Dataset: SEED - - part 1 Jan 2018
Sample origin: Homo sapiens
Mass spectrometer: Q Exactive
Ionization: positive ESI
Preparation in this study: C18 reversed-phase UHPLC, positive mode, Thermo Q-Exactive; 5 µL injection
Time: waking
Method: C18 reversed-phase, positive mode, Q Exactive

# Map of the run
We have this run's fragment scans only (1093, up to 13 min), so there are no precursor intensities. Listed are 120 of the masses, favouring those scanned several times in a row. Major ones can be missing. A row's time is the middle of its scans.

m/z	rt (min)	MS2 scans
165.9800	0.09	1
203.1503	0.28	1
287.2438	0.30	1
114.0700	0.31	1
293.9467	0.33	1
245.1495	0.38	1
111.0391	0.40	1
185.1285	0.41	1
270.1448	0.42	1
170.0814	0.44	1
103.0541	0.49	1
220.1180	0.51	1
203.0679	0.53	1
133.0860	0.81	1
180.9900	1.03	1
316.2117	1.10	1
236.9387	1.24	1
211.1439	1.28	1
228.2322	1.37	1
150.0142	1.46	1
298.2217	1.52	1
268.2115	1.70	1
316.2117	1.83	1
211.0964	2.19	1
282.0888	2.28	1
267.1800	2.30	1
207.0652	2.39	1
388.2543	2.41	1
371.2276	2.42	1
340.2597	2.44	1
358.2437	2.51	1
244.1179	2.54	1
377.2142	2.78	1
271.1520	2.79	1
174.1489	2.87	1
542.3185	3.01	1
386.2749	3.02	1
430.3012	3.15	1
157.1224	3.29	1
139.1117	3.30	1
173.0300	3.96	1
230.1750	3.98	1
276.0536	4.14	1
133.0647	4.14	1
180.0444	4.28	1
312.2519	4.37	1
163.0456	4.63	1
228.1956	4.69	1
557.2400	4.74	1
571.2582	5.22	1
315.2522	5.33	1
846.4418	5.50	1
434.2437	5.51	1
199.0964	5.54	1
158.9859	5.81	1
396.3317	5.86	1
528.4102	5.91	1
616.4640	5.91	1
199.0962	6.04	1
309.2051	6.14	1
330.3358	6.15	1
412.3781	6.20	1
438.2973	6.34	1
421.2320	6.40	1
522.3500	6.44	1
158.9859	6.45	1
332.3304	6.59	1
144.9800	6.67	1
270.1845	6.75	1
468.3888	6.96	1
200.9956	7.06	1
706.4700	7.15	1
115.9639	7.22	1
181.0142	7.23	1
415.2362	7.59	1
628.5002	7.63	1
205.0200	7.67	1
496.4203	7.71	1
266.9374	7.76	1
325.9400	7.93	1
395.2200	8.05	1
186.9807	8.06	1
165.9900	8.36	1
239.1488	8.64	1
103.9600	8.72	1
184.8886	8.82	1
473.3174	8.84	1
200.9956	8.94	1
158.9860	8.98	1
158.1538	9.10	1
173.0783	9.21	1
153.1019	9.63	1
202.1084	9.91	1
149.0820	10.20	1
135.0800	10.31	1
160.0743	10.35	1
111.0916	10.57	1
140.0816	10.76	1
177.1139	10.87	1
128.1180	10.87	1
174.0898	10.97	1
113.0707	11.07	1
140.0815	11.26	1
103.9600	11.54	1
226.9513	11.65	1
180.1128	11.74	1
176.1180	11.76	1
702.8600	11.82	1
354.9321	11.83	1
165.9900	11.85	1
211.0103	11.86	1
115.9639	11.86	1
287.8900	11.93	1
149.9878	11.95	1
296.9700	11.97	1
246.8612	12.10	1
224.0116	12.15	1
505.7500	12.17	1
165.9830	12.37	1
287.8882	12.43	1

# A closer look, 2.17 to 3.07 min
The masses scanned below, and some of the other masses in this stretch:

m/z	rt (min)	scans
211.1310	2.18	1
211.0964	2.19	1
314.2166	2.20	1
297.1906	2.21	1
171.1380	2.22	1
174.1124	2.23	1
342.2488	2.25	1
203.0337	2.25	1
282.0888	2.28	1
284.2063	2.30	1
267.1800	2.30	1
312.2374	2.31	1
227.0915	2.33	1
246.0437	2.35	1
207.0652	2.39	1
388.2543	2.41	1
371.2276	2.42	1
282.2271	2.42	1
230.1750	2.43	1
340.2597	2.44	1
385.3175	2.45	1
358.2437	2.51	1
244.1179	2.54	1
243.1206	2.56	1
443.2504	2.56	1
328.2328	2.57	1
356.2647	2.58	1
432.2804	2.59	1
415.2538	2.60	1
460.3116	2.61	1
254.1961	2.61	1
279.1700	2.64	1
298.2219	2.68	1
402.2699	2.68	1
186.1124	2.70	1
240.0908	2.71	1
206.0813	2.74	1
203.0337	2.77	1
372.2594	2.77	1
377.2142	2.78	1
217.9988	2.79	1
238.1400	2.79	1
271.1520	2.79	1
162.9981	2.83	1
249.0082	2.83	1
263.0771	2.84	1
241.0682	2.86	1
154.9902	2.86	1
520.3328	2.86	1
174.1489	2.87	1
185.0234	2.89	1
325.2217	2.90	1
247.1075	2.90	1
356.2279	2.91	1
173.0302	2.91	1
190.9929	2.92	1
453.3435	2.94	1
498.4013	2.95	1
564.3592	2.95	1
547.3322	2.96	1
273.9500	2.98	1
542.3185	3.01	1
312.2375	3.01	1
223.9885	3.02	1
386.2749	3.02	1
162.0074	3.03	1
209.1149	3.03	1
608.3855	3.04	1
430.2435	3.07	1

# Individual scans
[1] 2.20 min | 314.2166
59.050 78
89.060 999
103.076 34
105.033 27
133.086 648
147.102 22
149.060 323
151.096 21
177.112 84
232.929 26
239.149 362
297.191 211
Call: [M+NH4]+ of C13H28O7; best candidate, uncertain: hexaethylene glycol monomethyl ether, COCCOCCOCCOCCOCCOCCO. Confidence 0.69.
Structure candidates for C13H28O7 [M+NH4]+, most likely first: hexaethylene glycol monomethyl ether, COCCOCCOCCOCCOCCOCCO: 69%; something else: 31%
Peaks: 297.191: C13H29O7+ (NH3 lost); 239.149: C10H23O6+ (C3H9NO lost); 149.060: C9H9O2+; 133.086: C6H13O3+; 89.060: C4H9O2+; 59.050: C3H7O+

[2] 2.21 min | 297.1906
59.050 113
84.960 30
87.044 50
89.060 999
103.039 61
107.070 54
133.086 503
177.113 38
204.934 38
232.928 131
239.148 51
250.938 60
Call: Appears at about the same time as scan 1, and together they fit one molecule, C13H28O7, as [M+NH4]+ there and [M+H]+ here. That would make the ion C13H29O7+.
Structure candidates for C13H28O7 [M+H]+, most likely first: hexaethylene glycol monomethyl ether, COCCOCCOCCOCCOCCOCCO: 19%; CC(CO)OCCOCCOCCOCCOCCO (in silico): 11%; OCCCOCCOCCOCCOCCOCCO: 10%; CC(O)COCCOCCOCCOCCOCCO: 9%; something else: 51%
Peaks: 239.148: C10H23O6+ (C3H6O lost); 133.086: C6H13O3+; 107.070: C4H11O3+; 103.039: C4H7O3+; 89.060: C4H9O2+; 87.044: C4H7O2+; 59.050: C3H7O+

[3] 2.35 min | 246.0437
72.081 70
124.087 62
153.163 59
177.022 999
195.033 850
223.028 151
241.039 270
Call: Reads as calcium adduct ion (CaC11H12NO3+). Confidence 0.63.

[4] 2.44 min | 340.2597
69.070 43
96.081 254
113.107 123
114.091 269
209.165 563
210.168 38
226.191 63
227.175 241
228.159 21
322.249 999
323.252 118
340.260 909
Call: Ion formula C18H34N3O3+; adduct and structure open. Confidence 0.99. Class: Lactams.
Peaks: 340.260: precursor; 322.249: C18H32N3O2+ (H2O lost); 227.175: C12H23N2O2+; 226.191: C12H24N3O+; 209.165: C12H21N2O+; 114.091: C6H12NO+; 113.107: C6H13N2+; 96.081: C6H10N+; 69.070: C5H9+

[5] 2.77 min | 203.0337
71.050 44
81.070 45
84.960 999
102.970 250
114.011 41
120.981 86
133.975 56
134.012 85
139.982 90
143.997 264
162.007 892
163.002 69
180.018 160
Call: Reads as calcium adduct ion (CaC5H11N2O4+). Confidence 0.66.

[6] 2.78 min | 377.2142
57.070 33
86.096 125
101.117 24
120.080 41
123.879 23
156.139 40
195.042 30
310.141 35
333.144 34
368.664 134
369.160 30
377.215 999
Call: Small ions: 156.139 C9H18NO+, 120.080 C8H10N+, 86.096 C5H12N+, 57.070 C4H9+.

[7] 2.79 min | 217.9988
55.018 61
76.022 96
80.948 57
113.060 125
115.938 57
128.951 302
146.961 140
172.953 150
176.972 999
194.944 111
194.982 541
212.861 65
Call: Reads as inorganic or metal-containing ion. Confidence 0.80.

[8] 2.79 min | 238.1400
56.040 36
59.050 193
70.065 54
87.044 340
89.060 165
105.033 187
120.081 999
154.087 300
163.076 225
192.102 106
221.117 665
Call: Small ions: 89.060 C4H9O2+, 87.044 C4H7O2+, 70.065 C4H8N+, 59.050 C3H7O+.

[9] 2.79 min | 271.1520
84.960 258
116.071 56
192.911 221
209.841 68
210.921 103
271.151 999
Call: Reads as inorganic or metal-containing ion. A better scan would help confirm this. Confidence 0.71.

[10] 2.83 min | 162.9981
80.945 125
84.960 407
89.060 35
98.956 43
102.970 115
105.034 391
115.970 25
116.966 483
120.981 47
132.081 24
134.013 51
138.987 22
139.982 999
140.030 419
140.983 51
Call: Reads as inorganic or metal-containing ion. Confidence 0.80.

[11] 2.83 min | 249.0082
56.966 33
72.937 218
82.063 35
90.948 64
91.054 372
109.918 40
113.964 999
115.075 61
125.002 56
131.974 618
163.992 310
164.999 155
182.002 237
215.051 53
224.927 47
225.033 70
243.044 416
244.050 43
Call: Reads as iron adduct ion (FeC10H11NO3+). Confidence 0.50.

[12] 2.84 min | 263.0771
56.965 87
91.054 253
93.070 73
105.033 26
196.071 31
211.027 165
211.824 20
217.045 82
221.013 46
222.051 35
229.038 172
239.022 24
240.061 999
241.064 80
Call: Small ions: 93.070 C7H9+.

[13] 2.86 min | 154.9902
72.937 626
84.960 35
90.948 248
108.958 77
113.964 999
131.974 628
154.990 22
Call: Reads as inorganic or metal-containing ion. Confidence 0.80.

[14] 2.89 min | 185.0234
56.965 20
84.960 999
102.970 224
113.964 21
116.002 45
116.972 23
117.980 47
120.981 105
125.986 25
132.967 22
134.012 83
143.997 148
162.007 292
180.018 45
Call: Reads as calcium adduct ion (CaC5H9N2O3+). Confidence 0.93.

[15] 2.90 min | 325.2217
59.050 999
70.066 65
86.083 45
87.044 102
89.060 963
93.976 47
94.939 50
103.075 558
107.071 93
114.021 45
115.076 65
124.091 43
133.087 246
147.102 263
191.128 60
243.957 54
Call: Ion C15H33O7+, likely [M+H]+ of C15H32O7; structure open. Confidence 0.98.
Structure candidates for C15H32O7 [M+H]+, most likely first: OCCCOCCCOCCCOCCOCCOCCO (in silico): 6%; CCOCCOCCOCCOCCOCCOCCOC: 5%; COCCOCCCOCCOCCOCCOCCOC (in silico): 3%; something else: 86%
Peaks: 191.128: C9H19O4+; 147.102: C7H15O3+; 133.087: C6H13O3+; 115.076: C6H11O2+; 107.071: C4H11O3+; 103.075: C5H11O2+; 89.060: C4H9O2+; 87.044: C4H7O2+; 59.050: C3H7O+

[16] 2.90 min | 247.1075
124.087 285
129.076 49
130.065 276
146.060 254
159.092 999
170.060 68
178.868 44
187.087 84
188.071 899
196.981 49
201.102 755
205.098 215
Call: [M+H]+ of N-Acetyltryptophan (C13H14N2O3); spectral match. CC(=O)NC(Cc1c[nH]c2ccccc12)C(=O)O.
Peaks: 205.098: C11H13N2O2+ (C2H2O lost); 201.102: C12H13N2O+ (CH2O2 lost); 188.071: C11H10NO2+ (piece *C(Cc1c[nH]c2ccccc12)C(=O)O); 187.087: C11H11N2O+ (C2H4O2 lost); 170.060: C11H8NO+ (C2H7NO2 lost); 159.092: C10H11N2+ tryptophan immonium; 146.060: C9H8NO+; 130.065: C9H8N+ indolylmethyl (quinolinium)

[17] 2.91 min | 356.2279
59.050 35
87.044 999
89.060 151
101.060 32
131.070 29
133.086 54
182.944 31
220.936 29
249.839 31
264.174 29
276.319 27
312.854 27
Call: Ion C15H34NO8+, likely [M+NH4]+ of C15H30O8; structure open. Confidence 0.95.
Peaks: 133.086: C6H13O3+; 89.060: C4H9O2+; 87.044: C4H7O2+

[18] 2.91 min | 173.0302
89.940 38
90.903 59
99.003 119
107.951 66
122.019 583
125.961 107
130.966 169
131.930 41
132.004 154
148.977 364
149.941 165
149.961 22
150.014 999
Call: Reads as inorganic or metal-containing ion. Confidence 0.80.

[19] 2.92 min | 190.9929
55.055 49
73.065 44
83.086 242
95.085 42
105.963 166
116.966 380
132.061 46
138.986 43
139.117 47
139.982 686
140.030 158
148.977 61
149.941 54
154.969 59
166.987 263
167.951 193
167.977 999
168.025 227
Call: Reads as inorganic or metal-containing ion. Confidence 0.80.

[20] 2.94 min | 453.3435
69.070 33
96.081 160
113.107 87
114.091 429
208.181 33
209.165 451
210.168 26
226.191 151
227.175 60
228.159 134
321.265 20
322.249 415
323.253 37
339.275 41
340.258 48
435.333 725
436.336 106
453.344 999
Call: Ion formula C24H45N4O4+; adduct and structure open. Confidence 0.99.
Peaks: 453.344: precursor; 435.333: C24H43N4O3+ (H2O lost); 340.258: C18H34N3O3+; 339.275: C18H35N4O2+; 322.249: C18H32N3O2+; 228.159: C12H22NO3+; 227.175: C12H23N2O2+; 226.191: C12H24N3O+; 209.165: C12H21N2O+; 208.181: C12H22N3+; 114.091: C6H12NO+; 113.107: C6H13N2+; 96.081: C6H10N+; 69.070: C5H9+

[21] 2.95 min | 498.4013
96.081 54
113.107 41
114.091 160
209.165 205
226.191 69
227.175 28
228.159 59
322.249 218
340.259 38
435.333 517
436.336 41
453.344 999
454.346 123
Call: Precursor loses C2H7N to 453.344. Small ions: 96.081 C6H10N+.

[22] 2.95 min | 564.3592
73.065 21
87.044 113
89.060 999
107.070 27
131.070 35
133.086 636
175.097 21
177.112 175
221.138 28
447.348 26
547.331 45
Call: Level 2: dodecaethylene glycol | C24H50O13 | [M+NH4]+ | OCCOCCOCCOCCOCCOCCOCCOCCOCCOCCOCCOCCO.
Peaks: 547.331: C24H51O13+ (NH3 lost); 221.138: C10H21O5+ (piece *CCOCCOCCOCCOCCO); 177.112: C8H17O4+ (piece *CCOCCOCCOCCO); 175.097: C8H15O4+; 133.086: C6H13O3+ (piece *CCOCCOCCO); 131.070: C6H11O3+; 89.060: C4H9O2+ (piece *CCOCCO); 87.044: C4H7O2+; 73.065: C4H9O+

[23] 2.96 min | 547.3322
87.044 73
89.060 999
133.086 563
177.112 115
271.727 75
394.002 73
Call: Elutes with scan 22, and the two masses fit one molecule, C24H50O13, as [M+NH4]+ there and [M+H]+ here. Likely dodecaethylene glycol, OCCOCCOCCOCCOCCOCCOCCOCCOCCOCCOCCOCCO (C24H50O13, [M+H]+). Confidence 0.84.
Structure candidates for C24H50O13 [M+H]+, most likely first: dodecaethylene glycol, OCCOCCOCCOCCOCCOCCOCCOCCOCCOCCOCCOCCO: 84%; something else: 16%
Peaks: 177.112: C8H17O4+ (piece *CCOCCOCCOCCO); 133.086: C6H13O3+ (piece *CCOCCOCCO); 89.060: C4H9O2+ (piece *CCOCCO); 87.044: C4H7O2+

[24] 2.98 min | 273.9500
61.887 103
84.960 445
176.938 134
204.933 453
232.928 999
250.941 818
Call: Reads as inorganic or metal-containing ion. Confidence 0.80.

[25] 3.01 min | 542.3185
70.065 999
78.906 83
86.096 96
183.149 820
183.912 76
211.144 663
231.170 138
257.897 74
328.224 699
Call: Ion C25H44N5O8+, likely [M+H]+ of C25H43N5O8; structure open. Confidence 0.99.
Structure candidates for C25H43N5O8 [M+H]+, most likely first: CC(C)CC(NC(=O)C1CCCN1C(=O)C(NC(=O)C(N)CC(=O)O)C(C)C)C(=O)NC(C(=O)O)C(C)C (in silico): 14%; CCC(C)C(NC(=O)C1CCCN1C(=O)C(NC(=O)C(N)CC(=O)O)C(C)C)C(=O)NC(C(=O)O)C(C)C (in silico): 6%; something else: 80%
Peaks: 328.224: C16H30N3O4+; 231.170: C11H23N2O3+; 211.144: C11H19N2O2+; 183.149: C10H19N2O+; 86.096: C5H12N+; 70.065: C4H8N+

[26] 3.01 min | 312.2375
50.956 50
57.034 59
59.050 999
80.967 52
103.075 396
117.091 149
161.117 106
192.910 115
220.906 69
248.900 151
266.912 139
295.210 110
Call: Ion C14H34NO6+, likely [M+NH4]+ of C14H30O6; structure open. Confidence 0.92. Class: Organooxygen compounds.
Structure candidates for C14H30O6 [M+NH4]+, most likely first: COCCOCCCOCCCOCCOCCOC (in silico): 20%; something else: 80%
Peaks: 295.210: C14H31O6+ (NH3 lost); 161.117: C8H17O3+; 117.091: C6H13O2+; 103.075: C5H11O2+; 59.050: C3H7O+; 57.034: C3H5O+

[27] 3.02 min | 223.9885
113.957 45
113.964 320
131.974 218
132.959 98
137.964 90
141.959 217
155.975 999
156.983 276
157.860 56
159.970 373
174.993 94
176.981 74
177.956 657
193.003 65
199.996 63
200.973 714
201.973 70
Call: Reads as inorganic or metal-containing ion. Confidence 0.80.

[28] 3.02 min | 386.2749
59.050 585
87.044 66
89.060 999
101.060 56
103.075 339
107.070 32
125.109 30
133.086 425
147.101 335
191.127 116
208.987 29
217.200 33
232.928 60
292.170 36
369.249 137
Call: Ion C17H40NO8+, likely [M+NH4]+ of C17H36O8; structure open. Confidence 0.99.
Peaks: 369.249: C17H37O8+ (NH3 lost); 191.127: C9H19O4+; 147.101: C7H15O3+; 133.086: C6H13O3+; 103.075: C5H11O2+; 101.060: C5H9O2+; 89.060: C4H9O2+; 87.044: C4H7O2+; 59.050: C3H7O+

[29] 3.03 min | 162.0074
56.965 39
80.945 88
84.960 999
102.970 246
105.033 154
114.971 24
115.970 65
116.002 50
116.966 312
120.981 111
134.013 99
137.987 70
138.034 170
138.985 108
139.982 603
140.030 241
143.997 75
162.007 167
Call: Reads as inorganic or metal-containing ion. Confidence 0.80.

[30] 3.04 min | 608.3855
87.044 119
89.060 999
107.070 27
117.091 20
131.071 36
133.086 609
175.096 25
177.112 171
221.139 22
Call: C26H54O14, [M+NH4]+: HO-PEG13-OH or an isomer (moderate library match). C(COCCOCCOCCOCCOCCOCCO)OCCOCCOCCOCCOCCOCCO.
Peaks: 221.139: C10H21O5+; 177.112: C8H17O4+; 133.086: C6H13O3+; 117.091: C6H13O2+; 89.060: C4H9O2+; 87.044: C4H7O2+

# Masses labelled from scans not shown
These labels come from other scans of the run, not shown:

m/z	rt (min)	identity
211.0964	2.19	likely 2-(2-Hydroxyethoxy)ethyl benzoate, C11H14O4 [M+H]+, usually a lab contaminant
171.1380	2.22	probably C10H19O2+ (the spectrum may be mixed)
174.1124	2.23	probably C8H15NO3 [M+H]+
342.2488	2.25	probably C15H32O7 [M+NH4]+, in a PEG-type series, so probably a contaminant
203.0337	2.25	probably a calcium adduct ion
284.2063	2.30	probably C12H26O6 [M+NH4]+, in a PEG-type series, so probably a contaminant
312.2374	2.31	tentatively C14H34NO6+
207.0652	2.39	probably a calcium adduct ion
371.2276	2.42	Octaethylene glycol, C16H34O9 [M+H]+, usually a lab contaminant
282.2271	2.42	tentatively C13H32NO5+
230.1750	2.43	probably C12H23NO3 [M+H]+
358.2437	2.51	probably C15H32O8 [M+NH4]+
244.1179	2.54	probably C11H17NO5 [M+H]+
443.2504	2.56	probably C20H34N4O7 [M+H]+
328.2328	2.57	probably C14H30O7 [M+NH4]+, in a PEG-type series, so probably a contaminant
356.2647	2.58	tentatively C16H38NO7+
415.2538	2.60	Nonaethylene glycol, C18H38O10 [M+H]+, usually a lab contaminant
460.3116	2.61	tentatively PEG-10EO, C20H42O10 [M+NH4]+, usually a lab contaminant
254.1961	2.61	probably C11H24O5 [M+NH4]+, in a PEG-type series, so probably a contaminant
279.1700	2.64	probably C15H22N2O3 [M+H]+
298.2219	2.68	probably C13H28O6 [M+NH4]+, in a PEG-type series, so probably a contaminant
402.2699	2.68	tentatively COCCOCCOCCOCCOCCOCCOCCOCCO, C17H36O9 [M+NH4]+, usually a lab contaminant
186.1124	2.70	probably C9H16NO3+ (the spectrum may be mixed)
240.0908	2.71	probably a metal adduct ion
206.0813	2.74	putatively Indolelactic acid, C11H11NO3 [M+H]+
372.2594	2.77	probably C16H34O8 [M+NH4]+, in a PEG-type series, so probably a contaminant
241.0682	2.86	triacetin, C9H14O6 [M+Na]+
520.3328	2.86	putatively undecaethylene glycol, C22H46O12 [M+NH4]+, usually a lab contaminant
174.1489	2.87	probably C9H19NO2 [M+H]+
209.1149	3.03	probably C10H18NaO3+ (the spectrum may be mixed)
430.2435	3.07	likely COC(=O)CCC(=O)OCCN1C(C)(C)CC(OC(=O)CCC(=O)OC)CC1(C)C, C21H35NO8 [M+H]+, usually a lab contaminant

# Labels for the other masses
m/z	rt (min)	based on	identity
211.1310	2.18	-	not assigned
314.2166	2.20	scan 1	tentatively hexaethylene glycol monomethyl ether, C13H28O7 [M+NH4]+, usually a lab contaminant
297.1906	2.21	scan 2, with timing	probably [M+H]+ of the molecule that gives 314.2166 (tentatively hexaethylene glycol monomethyl ether), usually a lab contaminant
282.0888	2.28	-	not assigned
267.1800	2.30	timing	probably [M+H]+ of the molecule that gives 284.2063 (C12H26O6), in a PEG-type series, so probably a contaminant
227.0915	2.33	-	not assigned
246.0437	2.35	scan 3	probably a calcium adduct ion
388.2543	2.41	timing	probably [M+NH4]+ of the molecule that gives 371.2276 (Octaethylene glycol), usually a lab contaminant
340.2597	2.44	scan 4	C18H34N3O3+
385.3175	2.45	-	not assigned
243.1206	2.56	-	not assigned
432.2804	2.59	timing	probably [M+NH4]+ of the molecule that gives 415.2538 (Nonaethylene glycol), usually a lab contaminant
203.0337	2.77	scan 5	probably a calcium adduct ion
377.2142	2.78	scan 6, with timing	probably [M+Na]+ of the molecule that gives 372.2594 (C16H34O8), in a PEG-type series, so probably a contaminant
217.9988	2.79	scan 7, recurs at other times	probably an inorganic or metal-containing ion (perhaps background, or a peak's tail)
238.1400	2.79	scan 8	not assigned
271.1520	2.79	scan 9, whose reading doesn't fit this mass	not assigned
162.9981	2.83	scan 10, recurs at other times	probably an inorganic or metal-containing ion (perhaps background, or a peak's tail)
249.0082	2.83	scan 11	probably an iron adduct ion
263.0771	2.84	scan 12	not assigned
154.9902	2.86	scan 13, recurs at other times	probably an inorganic or metal-containing ion (perhaps background, or a peak's tail)
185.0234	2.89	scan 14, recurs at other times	probably a calcium adduct ion (perhaps background, or a peak's tail)
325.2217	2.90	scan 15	probably C15H32O7 [M+H]+
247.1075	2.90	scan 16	putatively N-Acetyltryptophan, C13H14N2O3 [M+H]+
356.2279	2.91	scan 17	probably C15H30O8 [M+NH4]+
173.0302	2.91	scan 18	probably an inorganic or metal-containing ion
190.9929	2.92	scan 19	probably an inorganic or metal-containing ion
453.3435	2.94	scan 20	C24H45N4O4+
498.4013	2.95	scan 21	not assigned
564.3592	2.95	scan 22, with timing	probably [M+NH4]+ of the molecule that gives 547.3322 (likely dodecaethylene glycol), usually a lab contaminant
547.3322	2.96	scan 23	likely dodecaethylene glycol, C24H50O13 [M+H]+, usually a lab contaminant
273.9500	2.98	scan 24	probably an inorganic or metal-containing ion
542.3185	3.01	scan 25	probably C25H43N5O8 [M+H]+
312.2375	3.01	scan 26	probably C14H30O6 [M+NH4]+
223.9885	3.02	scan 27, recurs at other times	probably an inorganic or metal-containing ion (perhaps background, or a peak's tail)
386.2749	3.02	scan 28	probably C17H36O8 [M+NH4]+, in a PEG-type series, so probably a contaminant
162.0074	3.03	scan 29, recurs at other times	probably an inorganic or metal-containing ion (perhaps background, or a peak's tail)
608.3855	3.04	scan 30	tentatively HO-PEG13-OH or an isomer, C26H54O14 [M+NH4]+, usually a lab contaminant

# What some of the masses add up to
- At 2.20 min, 2 masses probably come from one molecule, tentatively hexaethylene glycol monomethyl ether (C13H28O7), usually a lab contaminant: 314.2166 [M+NH4]+ and 297.1906 [M+H]+.
- At 2.30 min, 2 masses probably come from one molecule, C12H26O6, in a PEG-type series, so probably a contaminant: 284.2063 [M+NH4]+ and 267.1800 [M+H]+.
- At 2.42 min, 2 masses probably come from one molecule, Octaethylene glycol (C16H34O9), usually a lab contaminant: 371.2276 [M+H]+ and 388.2543 [M+NH4]+.
- At 2.60 min, 2 masses probably come from one molecule, Nonaethylene glycol (C18H38O10), usually a lab contaminant: 415.2538 [M+H]+ and 432.2804 [M+NH4]+.
- At 2.77 min, 2 masses probably come from one molecule, C16H34O8, in a PEG-type series, so probably a contaminant: 372.2594 [M+NH4]+ and 377.2142 [M+Na]+.
- At 2.96 min, 2 masses probably come from one molecule, likely dodecaethylene glycol (C24H50O13), usually a lab contaminant: 547.3322 [M+H]+ and 564.3592 [M+NH4]+.